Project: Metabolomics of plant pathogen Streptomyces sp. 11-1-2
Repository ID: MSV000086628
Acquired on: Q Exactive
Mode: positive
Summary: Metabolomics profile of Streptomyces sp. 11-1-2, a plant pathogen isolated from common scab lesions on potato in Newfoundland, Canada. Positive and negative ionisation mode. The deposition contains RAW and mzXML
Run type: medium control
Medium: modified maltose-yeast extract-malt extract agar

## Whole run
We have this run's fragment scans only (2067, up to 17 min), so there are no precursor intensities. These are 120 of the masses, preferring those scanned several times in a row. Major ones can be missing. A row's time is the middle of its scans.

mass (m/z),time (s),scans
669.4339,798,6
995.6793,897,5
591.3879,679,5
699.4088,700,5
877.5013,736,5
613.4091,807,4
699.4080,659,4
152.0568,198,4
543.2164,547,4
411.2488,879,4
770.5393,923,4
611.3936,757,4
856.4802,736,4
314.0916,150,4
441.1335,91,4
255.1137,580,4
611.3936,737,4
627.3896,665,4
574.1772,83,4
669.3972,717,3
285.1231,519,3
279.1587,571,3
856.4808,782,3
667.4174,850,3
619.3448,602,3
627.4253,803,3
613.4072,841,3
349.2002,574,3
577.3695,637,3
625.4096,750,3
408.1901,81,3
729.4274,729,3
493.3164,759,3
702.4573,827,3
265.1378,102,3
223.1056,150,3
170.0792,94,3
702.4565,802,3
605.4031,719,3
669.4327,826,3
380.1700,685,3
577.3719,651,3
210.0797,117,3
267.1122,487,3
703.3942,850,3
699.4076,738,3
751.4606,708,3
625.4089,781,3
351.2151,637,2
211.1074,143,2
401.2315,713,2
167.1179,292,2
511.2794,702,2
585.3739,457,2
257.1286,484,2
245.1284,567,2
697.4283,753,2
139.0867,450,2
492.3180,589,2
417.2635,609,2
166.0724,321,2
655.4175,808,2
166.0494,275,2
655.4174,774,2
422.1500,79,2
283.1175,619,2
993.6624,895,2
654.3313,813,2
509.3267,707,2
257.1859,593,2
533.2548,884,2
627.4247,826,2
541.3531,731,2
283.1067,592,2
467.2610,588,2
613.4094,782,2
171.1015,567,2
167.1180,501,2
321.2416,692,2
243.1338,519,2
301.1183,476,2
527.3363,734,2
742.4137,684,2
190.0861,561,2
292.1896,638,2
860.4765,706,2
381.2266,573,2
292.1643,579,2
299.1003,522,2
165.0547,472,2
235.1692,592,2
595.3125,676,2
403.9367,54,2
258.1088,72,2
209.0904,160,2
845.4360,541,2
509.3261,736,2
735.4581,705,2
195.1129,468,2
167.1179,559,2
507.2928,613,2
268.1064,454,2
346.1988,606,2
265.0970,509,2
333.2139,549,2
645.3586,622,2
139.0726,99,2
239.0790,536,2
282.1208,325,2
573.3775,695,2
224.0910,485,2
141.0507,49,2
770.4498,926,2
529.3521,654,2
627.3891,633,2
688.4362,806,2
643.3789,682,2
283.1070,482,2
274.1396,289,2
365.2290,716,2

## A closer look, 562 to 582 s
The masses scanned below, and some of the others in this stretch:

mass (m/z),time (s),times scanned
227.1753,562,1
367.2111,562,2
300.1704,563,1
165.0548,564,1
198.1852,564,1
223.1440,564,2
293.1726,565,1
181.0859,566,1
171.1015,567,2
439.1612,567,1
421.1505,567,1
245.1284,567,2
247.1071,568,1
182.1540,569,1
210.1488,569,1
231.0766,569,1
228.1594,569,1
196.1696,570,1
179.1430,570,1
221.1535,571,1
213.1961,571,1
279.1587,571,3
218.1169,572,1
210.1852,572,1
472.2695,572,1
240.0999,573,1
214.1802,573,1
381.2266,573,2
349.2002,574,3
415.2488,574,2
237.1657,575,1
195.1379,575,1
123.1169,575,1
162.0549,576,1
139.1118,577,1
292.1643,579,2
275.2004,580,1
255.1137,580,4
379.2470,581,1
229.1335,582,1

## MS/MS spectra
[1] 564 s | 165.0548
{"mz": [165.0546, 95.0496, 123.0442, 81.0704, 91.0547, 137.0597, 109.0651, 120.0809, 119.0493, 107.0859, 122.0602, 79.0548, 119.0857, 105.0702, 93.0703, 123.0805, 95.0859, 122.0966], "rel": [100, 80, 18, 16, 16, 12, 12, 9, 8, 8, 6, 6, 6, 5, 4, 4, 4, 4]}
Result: The ion is best explained as C9H9O3+.
Fragment ions: 79.0548: C6H7+ loss of C3H2O3; 81.0704: C6H9+ loss of C3O3; 91.0547: C7H7+ loss of C2H2O3; 93.0703: C7H9+ loss of C2O3; 95.0496: C6H7O+ loss of C3H2O2; 109.0651: C7H9O+ loss of C2O2; 119.0493: C8H7O+ loss of CH2O2; 123.0442: C7H7O2+ loss of C2H2O; 137.0597: C8H9O2+ loss of CO; 165.0546: C9H9O3+ precursor

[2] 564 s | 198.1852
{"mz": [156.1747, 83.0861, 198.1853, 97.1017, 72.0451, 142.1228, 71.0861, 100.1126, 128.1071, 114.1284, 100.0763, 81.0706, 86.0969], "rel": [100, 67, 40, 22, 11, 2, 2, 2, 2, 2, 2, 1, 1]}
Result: Ion C12H24NO+, likely [M+H]+ of C12H23NO; structure open.
Fragment ions: 72.0451: C3H6NO+ loss of C9H18; 83.0861: C6H11+ loss of C6H13NO; 97.1017: C7H13+ loss of C5H11NO; 156.1747: C10H22N+ loss of C2H2O; 198.1853: C12H24NO+ precursor

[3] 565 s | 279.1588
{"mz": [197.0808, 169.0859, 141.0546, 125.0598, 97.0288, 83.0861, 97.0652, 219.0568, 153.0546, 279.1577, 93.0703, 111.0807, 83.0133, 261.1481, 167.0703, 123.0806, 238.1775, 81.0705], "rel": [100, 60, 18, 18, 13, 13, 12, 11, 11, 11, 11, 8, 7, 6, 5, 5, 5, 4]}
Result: Ion formula C16H23O4+; adduct and structure open.
Fragment ions: 81.0705: C6H9+ loss of C10H14O4; 83.0133: C4H3O2+ loss of C12H20O2; 83.0861: C6H11+ loss of C10H12O4; 93.0703: C7H9+ loss of C9H14O4; 97.0288: C5H5O2+ loss of C11H18O2; 97.0652: C6H9O+ loss of C10H14O3; 111.0807: C7H11O+ loss of C9H12O3; 123.0806: C8H11O+ loss of C8H12O3; 125.0598: C7H9O2+ loss of C9H14O2; 141.0546: C7H9O3+ loss of C9H14O; 153.0546: C8H9O3+ loss of C8H14O; 167.0703: C9H11O3+ loss of C7H12O; 169.0859: C9H13O3+ loss of C7H10O; 197.0808: C10H13O4+ loss of C6H10; 261.1481: C16H21O3+ loss of H2O; 279.1577: C16H23O4+ precursor

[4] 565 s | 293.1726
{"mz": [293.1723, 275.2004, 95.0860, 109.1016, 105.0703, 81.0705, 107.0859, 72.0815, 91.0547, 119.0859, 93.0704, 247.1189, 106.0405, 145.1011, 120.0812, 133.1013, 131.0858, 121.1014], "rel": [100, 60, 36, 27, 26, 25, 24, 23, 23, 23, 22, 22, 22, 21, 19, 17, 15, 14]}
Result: Small ions: 121.1014 C9H13+, 120.0812 C8H10N+, 109.1016 C8H13+, 107.0859 C8H11+, 106.0405 C5H4N3+, 95.0860 C7H11+, 93.0704 C7H9+, 91.0547 C7H7+, 81.0705 C6H9+, 72.0815 C4H10N+. Often a marker: 120.0812 (phenylalanine immonium), 91.0547 (benzyl or tropylium); isomers are possible. No formula scored well. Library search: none.

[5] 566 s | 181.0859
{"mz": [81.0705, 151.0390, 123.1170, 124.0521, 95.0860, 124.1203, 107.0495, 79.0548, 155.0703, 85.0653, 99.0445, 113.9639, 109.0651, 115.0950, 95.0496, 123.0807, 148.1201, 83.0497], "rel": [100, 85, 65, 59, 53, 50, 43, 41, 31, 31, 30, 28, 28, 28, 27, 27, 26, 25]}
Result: Ion formula C10H13O3+; adduct and structure open.
Fragment ions: 79.0548: C6H7+ loss of C4H6O3; 81.0705: C6H9+ loss of C4H4O3; 83.0497: C5H7O+ loss of C5H6O2; 85.0653: C5H9O+ loss of C5H4O2; 95.0496: C6H7O+ loss of C4H6O2; 95.0860: C7H11+ loss of C3H2O3; 99.0445: C5H7O2+ loss of C5H6O; 107.0495: C7H7O+ loss of C3H6O2; 109.0651: C7H9O+ loss of C3H4O2; 123.0807: C8H11O+ loss of C2H2O2; 124.0521: C7H8O2+•; 151.0390: C8H7O3+ loss of C2H6; 155.0703: C8H11O3+ loss of C2H2

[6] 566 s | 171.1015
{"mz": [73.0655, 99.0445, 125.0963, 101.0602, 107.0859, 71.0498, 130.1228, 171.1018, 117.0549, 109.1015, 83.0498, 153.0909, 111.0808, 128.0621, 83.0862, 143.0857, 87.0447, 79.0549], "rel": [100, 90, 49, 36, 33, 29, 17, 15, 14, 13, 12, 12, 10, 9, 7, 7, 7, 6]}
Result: Ion formula C9H15O3+; adduct and structure open.
Fragment ions: 71.0498: C4H7O+ loss of C5H8O2; 73.0655: C4H9O+ loss of C5H6O2; 79.0549: C6H7+ loss of C3H8O3; 83.0498: C5H7O+ loss of C4H8O2; 83.0862: C6H11+ loss of C3H4O3; 87.0447: C4H7O2+ loss of C5H8O; 99.0445: C5H7O2+ loss of C4H8O; 101.0602: C5H9O2+ loss of C4H6O; 107.0859: C8H11+ loss of CH2O2 + H2O; 109.1015: C8H13+ loss of CH2O3; 111.0808: C7H11O+ loss of C2H4O2; 117.0549: C5H9O3+ loss of C4H6; 125.0963: C8H13O+ loss of CH2O2; 153.0909: C9H13O2+ loss of H2O; 171.1018: C9H15O3+ precursor

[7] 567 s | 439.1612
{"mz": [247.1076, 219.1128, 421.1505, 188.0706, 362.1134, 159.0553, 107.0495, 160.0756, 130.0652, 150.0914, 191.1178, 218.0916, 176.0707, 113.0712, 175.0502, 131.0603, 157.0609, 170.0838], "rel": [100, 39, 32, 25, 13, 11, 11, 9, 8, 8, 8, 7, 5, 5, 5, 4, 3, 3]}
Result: [M+H]+ of C22H22N4O6; a weak lead is O-thaxtomin A, CN1C(=O)C(O)(Cc2ccccc2O)N(C)C(=O)C1Cc1c[nH]c2cccc([N+](=O)[O-])c12 or something close to it. Likely class: Carboxylic acids and derivatives.
Fragment ions: 107.0495: C7H7O+; 113.0712: C5H9N2O+; 130.0652: C9H8N+; 150.0914: C9H12NO+; 159.0553: C9H7N2O+; 160.0756: C10H10NO+; 175.0502: C9H7N2O2+; 176.0707: C10H10NO2+; 188.0706: C11H10NO2+; 191.1178: C11H15N2O+; 219.1128: C12H15N2O2+; 247.1076: C13H15N2O3+ loss of C9H8N2O3; 362.1134: C20H16N3O4+ loss of C2H7NO2; 421.1505: C22H21N4O5+ loss of H2O

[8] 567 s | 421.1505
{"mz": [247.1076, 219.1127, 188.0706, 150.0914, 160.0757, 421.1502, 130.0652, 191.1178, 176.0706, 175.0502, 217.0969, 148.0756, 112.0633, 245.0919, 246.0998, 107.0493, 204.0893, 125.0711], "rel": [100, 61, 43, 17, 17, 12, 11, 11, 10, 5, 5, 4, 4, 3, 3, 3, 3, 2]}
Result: Appears at about the same time as scan 7, and the two masses fit one molecule, C22H22N4O6, as [M+H]+ there and [M+H-H2O]+ here. Going by this scan only: [M+H]+ of C22H20N4O5; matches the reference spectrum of c12c(CC3C(=O)N(C)C(=Cc4cccc(O)c4)C(=O)N3C)c[nH]c1cccc2[N+](=O)[O-].
Fragment ions: 107.0493: C7H7O+; 125.0711: C6H9N2O+; 130.0652: C9H8N+ indolylmethyl (quinolinium); 148.0756: C9H10NO+; 150.0914: C9H12NO+; 160.0757: C10H10NO+; 175.0502: C9H7N2O2+ from *Cc1c[nH]c2cccc([N+](=O)[O-])c12; 176.0706: C10H10NO2+; 188.0706: C11H10NO2+; 191.1178: C11H15N2O+; 217.0969: C12H13N2O2+; 219.1127: C12H15N2O2+; 245.0919: C13H13N2O3+ from *C1C(=O)N(C)C(=Cc2cccc(O)c2)C(=O)N1C; 247.1076: C13H15N2O3+ from *C1C(=O)N(C)C(=Cc2cccc(O)c2)C(=O)N1C; 421.1502: C22H21N4O5+ precursor

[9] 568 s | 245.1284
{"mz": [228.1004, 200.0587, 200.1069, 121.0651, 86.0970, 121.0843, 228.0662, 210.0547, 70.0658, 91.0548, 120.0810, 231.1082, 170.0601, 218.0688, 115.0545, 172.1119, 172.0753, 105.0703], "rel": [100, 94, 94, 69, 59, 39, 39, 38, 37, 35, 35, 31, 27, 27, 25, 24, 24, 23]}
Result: Tentative composition C14H17N2O2+.
Fragment ions: 70.0658: C4H8N+ loss of C10H9NO2; 86.0970: C5H12N+ loss of C9H5NO2; 91.0548: C7H7+ loss of C7H10N2O2; 105.0703: C8H9+ loss of C6H8N2O2; 115.0545: C9H7+ loss of C5H10N2O2; 120.0810: C8H10N+ loss of C6H7NO2; 121.0651: C8H9O+ loss of C6H8N2O; 170.0601: C11H8NO+ loss of C3H9NO; 172.0753: C11H10NO+ loss of C3H7NO; 172.1119: C12H14N+ loss of C2H3NO2; 200.1069: C13H14NO+ loss of CH3NO

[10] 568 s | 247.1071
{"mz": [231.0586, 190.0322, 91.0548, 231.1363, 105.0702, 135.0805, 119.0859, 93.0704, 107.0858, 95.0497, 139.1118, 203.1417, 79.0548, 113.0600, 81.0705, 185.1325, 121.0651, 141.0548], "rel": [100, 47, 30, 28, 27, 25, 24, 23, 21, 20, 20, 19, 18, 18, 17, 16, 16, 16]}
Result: Small ions: 141.0548 C7H9O3+, 139.1118 C9H15O+, 135.0805 C9H11O+, 121.0651 C8H9O+, 119.0859 C9H11+, 113.0600 C6H9O2+, 107.0858 C8H11+, 105.0702 C8H9+, 95.0497 C6H7O+, 93.0704 C7H9+, 91.0548 C7H7+, 81.0705 C6H9+, 79.0548 C6H7+. Often a marker: 91.0548 (benzyl or tropylium); isomers are possible. No formula scored well. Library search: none.

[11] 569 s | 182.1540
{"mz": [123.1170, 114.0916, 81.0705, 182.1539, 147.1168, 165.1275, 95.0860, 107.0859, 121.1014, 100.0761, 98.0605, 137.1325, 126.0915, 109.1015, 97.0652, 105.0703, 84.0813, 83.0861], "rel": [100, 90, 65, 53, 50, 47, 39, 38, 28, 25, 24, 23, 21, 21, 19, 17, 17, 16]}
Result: Ion formula C11H20NO+; adduct and structure open.
Fragment ions: 81.0705: C6H9+ loss of C5H11NO; 83.0861: C6H11+ loss of C5H9NO; 84.0813: C5H10N+ loss of C6H10O; 95.0860: C7H11+ loss of C4H9NO; 97.0652: C6H9O+ loss of C5H11N; 98.0605: C5H8NO+ loss of C6H12; 100.0761: C5H10NO+ loss of C6H10; 105.0703: C8H9+; 107.0859: C8H11+ loss of C3H9NO; 109.1015: C8H13+ loss of C3H7NO; 114.0916: C6H12NO+ loss of C5H8; 121.1014: C9H13+ loss of C2H7NO; 123.1170: C9H15+ loss of C2H5NO; 126.0915: C7H12NO+ loss of C4H8; 137.1325: C10H17+ loss of CH3NO; 147.1168: C11H15+ loss of H2O + NH3; 165.1275: C11H17O+ loss of NH3; 182.1539: C11H20NO+ precursor

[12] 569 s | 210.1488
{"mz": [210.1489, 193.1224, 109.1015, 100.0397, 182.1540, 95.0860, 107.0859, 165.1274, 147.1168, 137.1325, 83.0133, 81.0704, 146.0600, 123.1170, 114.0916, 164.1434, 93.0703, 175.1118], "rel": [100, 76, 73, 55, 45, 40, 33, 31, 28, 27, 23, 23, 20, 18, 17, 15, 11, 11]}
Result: Ion formula C12H20NO2+; adduct and structure open.
Fragment ions: 81.0704: C6H9+ loss of C6H11NO2; 83.0133: C4H3O2+ loss of C8H17N; 93.0703: C7H9+ loss of C5H11NO2; 95.0860: C7H11+ loss of C5H9NO2; 100.0397: C4H6NO2+ loss of C8H14; 107.0859: C8H11+ loss of C4H9NO2; 109.1015: C8H13+ loss of C4H7NO2; 114.0916: C6H12NO+ loss of C6H8O; 123.1170: C9H15+ loss of C3H5NO2; 137.1325: C10H17+ loss of C2H3NO2; 147.1168: C11H15+ loss of CH5NO2; 164.1434: C11H18N+ loss of CH2O2; 165.1274: C11H17O+ loss of CH3NO; 175.1118: C12H15O+ loss of H2O + NH3; 182.1540: C11H20NO+ loss of CO; 193.1224: C12H17O2+ loss of NH3; 210.1489: C12H20NO2+ precursor

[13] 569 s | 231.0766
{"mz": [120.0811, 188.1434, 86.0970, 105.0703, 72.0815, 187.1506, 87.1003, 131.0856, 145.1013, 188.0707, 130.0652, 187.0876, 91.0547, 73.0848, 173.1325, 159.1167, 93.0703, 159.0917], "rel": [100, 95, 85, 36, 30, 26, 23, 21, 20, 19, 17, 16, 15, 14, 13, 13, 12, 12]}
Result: Mass differences fit HNCO to 188.0707, CO2 to 187.0876. Small ions: 159.0917 C10H11N2+, 131.0856 C10H11+, 130.0652 C9H8N+, 120.0811 C8H10N+, 105.0703 C8H9+, 93.0703 C7H9+, 91.0547 C7H7+, 72.0815 C4H10N+. Often a marker: 130.0652 (indole methylene), 120.0811 (phenylalanine immonium), 91.0547 (benzyl or tropylium); isomers are possible. No formula scored well. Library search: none.

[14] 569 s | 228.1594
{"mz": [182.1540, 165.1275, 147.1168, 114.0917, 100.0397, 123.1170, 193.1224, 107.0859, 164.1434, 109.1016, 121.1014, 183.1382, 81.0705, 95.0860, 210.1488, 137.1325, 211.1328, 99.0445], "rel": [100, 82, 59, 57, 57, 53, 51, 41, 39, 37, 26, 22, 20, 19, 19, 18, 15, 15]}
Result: Ion formula C12H22NO3+; adduct and structure open.
Fragment ions: 81.0705: C6H9+ loss of C6H13NO3; 95.0860: C7H11+ loss of C5H11NO3; 99.0445: C5H7O2+ loss of C7H15NO; 100.0397: C4H6NO2+ loss of C8H16O; 107.0859: C8H11+ loss of C4H11NO3; 109.1016: C8H13+ loss of C4H9NO3; 114.0917: C6H12NO+ loss of C6H10O2; 121.1014: C9H13+ loss of C3H9NO3; 123.1170: C9H15+ loss of C3H7NO3; 137.1325: C10H17+ loss of C2H5NO3; 147.1168: C11H15+; 164.1434: C11H18N+ loss of CH2O2 + H2O; 165.1275: C11H17O+ loss of CH5NO2; 182.1540: C11H20NO+ loss of CH2O2; 183.1382: C11H19O2+ loss of CH3NO; 193.1224: C12H17O2+ loss of H2O + NH3; 210.1488: C12H20NO2+ loss of H2O; 211.1328: C12H19O3+ loss of NH3

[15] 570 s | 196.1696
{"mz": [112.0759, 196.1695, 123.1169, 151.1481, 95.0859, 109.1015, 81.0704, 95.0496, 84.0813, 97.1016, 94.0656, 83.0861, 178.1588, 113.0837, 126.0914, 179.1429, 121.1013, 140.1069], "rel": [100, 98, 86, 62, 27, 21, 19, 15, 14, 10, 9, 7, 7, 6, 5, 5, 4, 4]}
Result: Ion formula C12H22NO+; adduct and structure open.
Fragment ions: 81.0704: C6H9+ loss of C6H13NO; 83.0861: C6H11+ loss of C6H11NO; 84.0813: C5H10N+ loss of C7H12O; 94.0656: C6H8N+ loss of C6H14O; 95.0496: C6H7O+ loss of C6H15N; 95.0859: C7H11+ loss of C5H11NO; 97.1016: C7H13+ loss of C5H9NO; 109.1015: C8H13+ loss of C4H9NO; 112.0759: C6H10NO+ loss of C6H12; 121.1013: C9H13+ loss of C3H9NO; 123.1169: C9H15+ loss of C3H7NO; 126.0914: C7H12NO+ loss of C5H10; 140.1069: C8H14NO+ loss of C4H8; 151.1481: C11H19+ loss of CH3NO; 178.1588: C12H20N+ loss of H2O; 179.1429: C12H19O+ loss of NH3; 196.1695: C12H22NO+ precursor

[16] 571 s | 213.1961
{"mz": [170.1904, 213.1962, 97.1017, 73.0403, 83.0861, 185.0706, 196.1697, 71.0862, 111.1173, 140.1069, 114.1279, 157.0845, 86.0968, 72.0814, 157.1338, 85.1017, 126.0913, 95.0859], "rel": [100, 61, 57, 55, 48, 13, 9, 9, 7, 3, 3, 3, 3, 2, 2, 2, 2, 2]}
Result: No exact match. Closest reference: a known compound, CCCC1CCC2C(CCC(O)C2C)N1 ([M+H]+ 212.2009), shifted by +0.9952 (+N -CH). Formula C12H24N2O, [M+H]+. The scaffold is a hypothesis.
Fragment ions: 71.0862: C5H11+ loss of C7H14N2O; 72.0814: C4H10N+ loss of C8H15NO; 73.0403: C2H5N2O+ loss of C10H20; 83.0861: C6H11+ loss of C6H14N2O; 85.1017: C6H13+ loss of C6H12N2O; 86.0968: C5H12N+ loss of C7H13NO; 95.0859: C7H11+ loss of C5H14N2O; 97.1017: C7H13+ loss of C5H12N2O; 111.1173: C8H15+ loss of C4H10N2O; 114.1279: C7H16N+ loss of C5H9NO; 157.1338: C8H17N2O+ loss of C4H8; 170.1904: C11H24N+ loss of HNCO; 213.1962: C12H25N2O+ precursor

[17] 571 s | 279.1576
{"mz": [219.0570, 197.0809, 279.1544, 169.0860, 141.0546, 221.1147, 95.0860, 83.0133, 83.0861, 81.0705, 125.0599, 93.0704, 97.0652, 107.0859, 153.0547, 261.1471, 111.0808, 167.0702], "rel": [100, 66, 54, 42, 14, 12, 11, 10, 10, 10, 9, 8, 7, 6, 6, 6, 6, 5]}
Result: Ion C16H23O4+, likely [M+H]+ of C16H22O4; structure open.
Fragment ions: 81.0705: C6H9+ loss of C10H14O4; 83.0133: C4H3O2+ loss of C12H20O2; 83.0861: C6H11+ loss of C10H12O4; 93.0704: C7H9+ loss of C9H14O4; 95.0860: C7H11+ loss of C9H12O4; 97.0652: C6H9O+ loss of C10H14O3; 107.0859: C8H11+ loss of C8H12O4; 111.0808: C7H11O+ loss of C9H12O3; 125.0599: C7H9O2+ loss of C9H14O2; 141.0546: C7H9O3+ loss of C9H14O; 153.0547: C8H9O3+ loss of C8H14O; 167.0702: C9H11O3+ loss of C7H12O; 169.0860: C9H13O3+ loss of C7H10O; 197.0809: C10H13O4+ loss of C6H10

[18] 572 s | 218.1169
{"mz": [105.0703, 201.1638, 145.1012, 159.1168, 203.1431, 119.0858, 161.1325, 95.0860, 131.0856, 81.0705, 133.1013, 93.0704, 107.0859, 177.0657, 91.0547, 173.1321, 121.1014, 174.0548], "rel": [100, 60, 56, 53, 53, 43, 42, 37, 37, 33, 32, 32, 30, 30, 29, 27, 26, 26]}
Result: Tentative composition C13H16NO2+.
Fragment ions: 81.0705: C6H9+ loss of C7H7NO2; 91.0547: C7H7+ loss of C6H9NO2; 93.0704: C7H9+ loss of C6H7NO2; 95.0860: C7H11+ loss of C6H5NO2; 105.0703: C8H9+ loss of C5H7NO2; 107.0859: C8H11+ loss of C5H5NO2; 119.0858: C9H11+ loss of C4H5NO2; 121.1014: C9H13+ loss of C4H3NO2; 131.0856: C10H11+ loss of C3H5NO2; 133.1013: C10H13+ loss of C3H3NO2; 145.1012: C11H13+ loss of C2H3NO2; 159.1168: C12H15+ loss of CHNO2; 174.0548: C10H8NO2+ loss of C3H8

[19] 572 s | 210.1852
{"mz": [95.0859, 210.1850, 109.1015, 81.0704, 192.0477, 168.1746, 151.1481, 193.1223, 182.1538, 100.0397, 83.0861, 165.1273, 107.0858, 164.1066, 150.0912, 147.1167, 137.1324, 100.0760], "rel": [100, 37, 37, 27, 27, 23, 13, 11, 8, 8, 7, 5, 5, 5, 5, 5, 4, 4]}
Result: Ion C13H24NO+, likely [M+H]+ of C13H23NO; structure open.
Candidates for C13H23NO [M+H]+, with the chance of each: N-[(2E,4E)-undeca-2,4-dienyl]acetamide, CCCCCCC=CC=CCNC(C)=O: 47%; something else: 53%
Fragment ions: 81.0704: C6H9+ loss of C7H15NO; 83.0861: C6H11+ loss of C7H13NO; 95.0859: C7H11+ loss of C6H13NO; 100.0760: C5H10NO+ loss of C8H14; 107.0858: C8H11+ loss of C5H13NO; 109.1015: C8H13+ loss of C5H11NO; 137.1324: C10H17+ loss of C3H7NO; 147.1167: C11H15+; 151.1481: C11H19+ loss of C2H5NO; 165.1273: C11H17O+ loss of C2H7N; 168.1746: C11H22N+ loss of C2H2O; 182.1538: C11H20NO+ loss of C2H4; 210.1850: C13H24NO+ precursor

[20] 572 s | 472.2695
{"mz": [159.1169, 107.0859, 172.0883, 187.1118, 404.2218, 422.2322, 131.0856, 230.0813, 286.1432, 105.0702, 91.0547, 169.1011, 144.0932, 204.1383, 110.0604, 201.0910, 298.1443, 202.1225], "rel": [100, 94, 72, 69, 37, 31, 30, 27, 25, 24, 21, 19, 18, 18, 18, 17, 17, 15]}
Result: Ion formula C27H38NO6+; adduct and structure open.
Fragment ions: 91.0547: C7H7+; 105.0702: C8H9+; 107.0859: C8H11+; 110.0604: C6H8NO+; 131.0856: C10H11+; 144.0932: C11H12+•; 159.1169: C12H15+; 169.1011: C13H13+; 172.0883: C12H12O+•; 187.1118: C13H15O+; 201.0910: C13H13O2+; 202.1225: C13H16NO+; 204.1383: C13H18NO+; 230.0813: C13H12NO3+; 286.1432: C17H20NO3+ loss of C10H18O3; 298.1443: C18H20NO3+ loss of C9H18O3; 404.2218: C26H30NO3+; 422.2322: C26H32NO4+

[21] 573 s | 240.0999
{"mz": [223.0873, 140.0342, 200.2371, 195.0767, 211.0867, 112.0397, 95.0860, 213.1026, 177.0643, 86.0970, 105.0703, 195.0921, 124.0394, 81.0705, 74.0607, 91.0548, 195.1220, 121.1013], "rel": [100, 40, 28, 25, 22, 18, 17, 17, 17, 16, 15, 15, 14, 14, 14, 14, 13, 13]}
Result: Tentative composition C13H15NNaO2+. Another ion of the same compound would help confirm this. Some main peaks are unassigned, so the spectrum may be mixed.

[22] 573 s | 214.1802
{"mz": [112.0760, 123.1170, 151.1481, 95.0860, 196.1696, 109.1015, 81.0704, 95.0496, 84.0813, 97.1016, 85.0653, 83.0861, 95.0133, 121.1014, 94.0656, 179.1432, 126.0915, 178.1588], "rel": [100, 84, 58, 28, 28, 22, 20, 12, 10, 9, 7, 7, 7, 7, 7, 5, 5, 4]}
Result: Ion formula C12H24NO2+; adduct and structure open.
Fragment ions: 81.0704: C6H9+ loss of C6H15NO2; 83.0861: C6H11+ loss of C6H13NO2; 84.0813: C5H10N+ loss of C7H14O2; 85.0653: C5H9O+ loss of C7H15NO; 94.0656: C6H8N+; 95.0496: C6H7O+; 95.0860: C7H11+ loss of C5H13NO2; 97.1016: C7H13+ loss of C5H11NO2; 109.1015: C8H13+ loss of C4H11NO2; 112.0760: C6H10NO+ loss of C6H14O; 121.1014: C9H13+; 123.1170: C9H15+ loss of C3H9NO2; 126.0915: C7H12NO+ loss of C5H12O; 151.1481: C11H19+ loss of CH5NO2; 179.1432: C12H19O+ loss of H2O + NH3; 196.1696: C12H22NO+ loss of H2O

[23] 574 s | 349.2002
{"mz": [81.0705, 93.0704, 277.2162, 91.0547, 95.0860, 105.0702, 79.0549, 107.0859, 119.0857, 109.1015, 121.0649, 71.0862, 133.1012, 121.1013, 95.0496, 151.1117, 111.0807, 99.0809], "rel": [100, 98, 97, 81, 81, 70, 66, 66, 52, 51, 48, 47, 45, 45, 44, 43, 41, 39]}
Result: Ion C20H29O5+; neutral C20H28O5, RDBE 7; structure open.
Fragment ions: 71.0862: C5H11+; 79.0549: C6H7+; 81.0705: C6H9+; 91.0547: C7H7+; 93.0704: C7H9+; 95.0496: C6H7O+; 95.0860: C7H11+; 99.0809: C6H11O+; 105.0702: C8H9+; 107.0859: C8H11+; 109.1015: C8H13+; 111.0807: C7H11O+; 119.0857: C9H11+; 121.0649: C8H9O+; 121.1013: C9H13+; 133.1012: C10H13+; 151.1117: C10H15O+ loss of C10H14O4; 277.2162: C18H29O2+ loss of C2O3

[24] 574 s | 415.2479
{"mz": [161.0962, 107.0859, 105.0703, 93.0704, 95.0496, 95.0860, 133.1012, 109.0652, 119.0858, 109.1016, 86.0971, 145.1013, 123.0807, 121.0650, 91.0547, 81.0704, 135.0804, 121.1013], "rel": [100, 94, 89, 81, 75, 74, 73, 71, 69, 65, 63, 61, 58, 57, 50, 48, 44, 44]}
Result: Small ions: 145.1013 C11H13+, 135.0804 C9H11O+, 133.1012 C10H13+, 123.0807 C8H11O+, 121.1013 C9H13+, 121.0650 C8H9O+, 119.0858 C9H11+, 109.1016 C8H13+, 109.0652 C7H9O+, 107.0859 C8H11+, 105.0703 C8H9+, 95.0860 C7H11+, 95.0496 C6H7O+, 93.0704 C7H9+, 91.0547 C7H7+, 86.0971 C5H12N+, 81.0704 C6H9+. Often a marker: 91.0547 (benzyl or tropylium), 86.0971 (leucine or isoleucine immonium); isomers are possible. No formula scored well. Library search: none.

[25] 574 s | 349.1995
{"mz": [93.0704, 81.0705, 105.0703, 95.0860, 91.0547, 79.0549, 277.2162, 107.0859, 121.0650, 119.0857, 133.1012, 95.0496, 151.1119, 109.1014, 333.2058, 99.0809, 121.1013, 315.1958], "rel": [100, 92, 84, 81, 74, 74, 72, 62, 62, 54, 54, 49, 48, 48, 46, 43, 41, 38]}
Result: C20H29O5+ fits the precursor's mass; [M+H]+ of C20H28O5. Structure not assigned.
Fragment ions: 79.0549: C6H7+; 81.0705: C6H9+; 91.0547: C7H7+; 93.0704: C7H9+; 95.0496: C6H7O+; 95.0860: C7H11+; 99.0809: C6H11O+; 105.0703: C8H9+; 107.0859: C8H11+; 109.1014: C8H13+; 119.0857: C9H11+; 121.0650: C8H9O+; 121.1013: C9H13+; 133.1012: C10H13+; 151.1119: C10H15O+ loss of C10H14O4; 277.2162: C18H29O2+ loss of C2O3

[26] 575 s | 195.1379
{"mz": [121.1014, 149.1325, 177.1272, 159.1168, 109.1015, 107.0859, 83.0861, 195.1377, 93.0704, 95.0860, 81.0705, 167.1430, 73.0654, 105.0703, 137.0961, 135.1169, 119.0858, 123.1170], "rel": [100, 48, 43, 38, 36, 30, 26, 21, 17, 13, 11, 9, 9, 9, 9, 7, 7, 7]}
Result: Ion formula C12H19O2+; adduct and structure open.
Fragment ions: 73.0654: C4H9O+ loss of C8H10O; 81.0705: C6H9+ loss of C6H10O2; 83.0861: C6H11+ loss of C6H8O2; 93.0704: C7H9+ loss of C5H10O2; 95.0860: C7H11+ loss of C5H8O2; 105.0703: C8H9+ loss of C4H10O2; 107.0859: C8H11+ loss of C4H8O2; 109.1015: C8H13+ loss of C4H6O2; 119.0858: C9H11+ loss of C3H8O2; 121.1014: C9H13+ loss of C3H6O2; 123.1170: C9H15+ loss of C3H4O2; 135.1169: C10H15+ loss of C2H4O2; 137.0961: C9H13O+ loss of C3H6O; 149.1325: C11H17+ loss of CH2O2; 159.1168: C12H15+ loss of 2 H2O; 167.1430: C11H19O+ loss of CO; 177.1272: C12H17O+ loss of H2O; 195.1377: C12H19O2+ precursor

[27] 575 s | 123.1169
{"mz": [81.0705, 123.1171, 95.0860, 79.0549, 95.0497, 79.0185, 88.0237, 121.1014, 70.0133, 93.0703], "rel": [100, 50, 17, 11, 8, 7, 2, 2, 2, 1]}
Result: Ion formula C9H15+; adduct and structure open.
Fragment ions: 79.0549: C6H7+ loss of C3H8; 81.0705: C6H9+ loss of C3H6; 95.0860: C7H11+ loss of C2H4; 123.1171: C9H15+ precursor

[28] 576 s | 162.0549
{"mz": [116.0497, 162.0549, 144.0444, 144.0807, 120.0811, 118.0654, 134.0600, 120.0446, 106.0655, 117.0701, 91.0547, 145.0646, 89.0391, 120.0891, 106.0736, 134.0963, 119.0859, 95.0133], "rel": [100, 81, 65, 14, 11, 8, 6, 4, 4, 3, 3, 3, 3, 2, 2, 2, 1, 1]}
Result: Ion C9H8NO2+, likely [M+H]+ of C9H7NO2; structure open.
Candidates for C9H7NO2 [M+H]+, with the chance of each: 2,4-Quinolinediol, Oc1cc(O)c2ccccc2n1: 25%; 3-(hydroxymethyl)indol-2-one, O=C1N=c2ccccc2=C1CO: 4%; something else: 71%
Fragment ions: 106.0655: C7H8N+ loss of C2O2; 116.0497: C8H6N+ loss of CH2O2; 118.0654: C8H8N+ loss of CO2; 120.0446: C7H6NO+ loss of C2H2O; 134.0600: C8H8NO+ loss of CO; 144.0444: C9H6NO+ loss of H2O; 162.0549: C9H8NO2+ precursor

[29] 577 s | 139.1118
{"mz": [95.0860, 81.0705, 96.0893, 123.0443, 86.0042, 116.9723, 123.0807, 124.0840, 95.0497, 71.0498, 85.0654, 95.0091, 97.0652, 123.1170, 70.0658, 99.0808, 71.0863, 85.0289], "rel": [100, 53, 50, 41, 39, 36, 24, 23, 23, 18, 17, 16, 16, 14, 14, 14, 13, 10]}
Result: Mass differences fit C3H6 to 97.0652, C5H8 to 71.0498. Small ions: 123.1170 C9H15+, 123.0807 C8H11O+, 99.0808 C6H11O+, 97.0652 C6H9O+, 95.0860 C7H11+, 95.0497 C6H7O+, 85.0654 C5H9O+, 81.0705 C6H9+, 71.0498 C4H7O+, 70.0658 C4H8N+. No formula scored well. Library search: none.

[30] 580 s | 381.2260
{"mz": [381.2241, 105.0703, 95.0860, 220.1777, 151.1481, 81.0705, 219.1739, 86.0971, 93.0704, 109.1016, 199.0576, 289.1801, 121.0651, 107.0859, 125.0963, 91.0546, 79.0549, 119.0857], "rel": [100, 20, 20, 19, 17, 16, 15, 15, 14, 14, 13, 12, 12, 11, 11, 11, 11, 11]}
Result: Mass differences fit C6H10O5 to 219.1739. Small ions: 151.1481 C11H19+, 125.0963 C8H13O+, 121.0651 C8H9O+, 119.0857 C9H11+, 109.1016 C8H13+, 107.0859 C8H11+, 105.0703 C8H9+, 95.0860 C7H11+, 93.0704 C7H9+, 91.0546 C7H7+, 86.0971 C5H12N+, 81.0705 C6H9+, 79.0549 C6H7+. Often a marker: 91.0546 (benzyl or tropylium), 86.0971 (leucine or isoleucine immonium); isomers are possible. No formula scored well. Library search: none.

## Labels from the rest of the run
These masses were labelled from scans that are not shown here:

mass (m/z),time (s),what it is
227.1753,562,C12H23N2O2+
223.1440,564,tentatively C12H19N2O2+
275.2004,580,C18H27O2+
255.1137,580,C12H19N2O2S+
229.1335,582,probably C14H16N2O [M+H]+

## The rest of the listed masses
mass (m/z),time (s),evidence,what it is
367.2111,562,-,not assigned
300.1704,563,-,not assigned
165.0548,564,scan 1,C9H9O3+
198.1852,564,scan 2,probably C12H23NO [M+H]+
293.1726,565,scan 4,not assigned
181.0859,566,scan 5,C10H13O3+
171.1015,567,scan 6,C9H15O3+
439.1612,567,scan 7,"tentatively O-thaxtomin A or an isomer, C22H22N4O6 [M+H]+"
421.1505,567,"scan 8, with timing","putatively CN1C(=O)C(Cc2c[nH]c3cccc([N+](=O)[O-])c23)N(C)C(=O)C1=Cc1cccc(O)c1, C22H20N4O5 [M+H]+, though it may just be [M+H-H2O]+ of the molecule that gives 439.1612 (tentatively O-thaxtomin A or an isomer)"
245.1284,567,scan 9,tentatively C14H17N2O2+
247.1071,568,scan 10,not assigned
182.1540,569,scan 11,C11H20NO+
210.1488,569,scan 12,C12H20NO2+
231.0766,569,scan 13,not assigned
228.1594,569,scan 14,C12H22NO3+
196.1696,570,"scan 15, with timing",probably [M+H-NH3]+ of the molecule that gives 213.1961 (C12H24N2O)
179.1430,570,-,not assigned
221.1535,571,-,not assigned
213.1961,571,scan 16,probably C12H24N2O [M+H]+
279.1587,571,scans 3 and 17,probably C16H22O4 [M+H]+
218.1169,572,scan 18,tentatively C13H16NO2+
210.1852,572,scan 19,probably C13H23NO [M+H]+
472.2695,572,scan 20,C27H38NO6+
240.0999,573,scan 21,tentatively C13H15NNaO2+ (the spectrum may be mixed)
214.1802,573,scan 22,C12H24NO2+
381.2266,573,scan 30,not assigned
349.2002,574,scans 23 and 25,probably C20H28O5 [M+H]+
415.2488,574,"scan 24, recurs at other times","not assigned (perhaps background, or a peak's tail)"
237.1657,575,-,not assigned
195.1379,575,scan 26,C12H19O2+
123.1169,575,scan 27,C9H15+
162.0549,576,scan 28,probably C9H7NO2 [M+H]+
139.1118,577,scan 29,not assigned
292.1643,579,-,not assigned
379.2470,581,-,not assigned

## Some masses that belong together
- At 571 s, 2 masses probably come from one molecule, C12H24N2O: 213.1961 [M+H]+ and 196.1696 [M+H-NH3]+.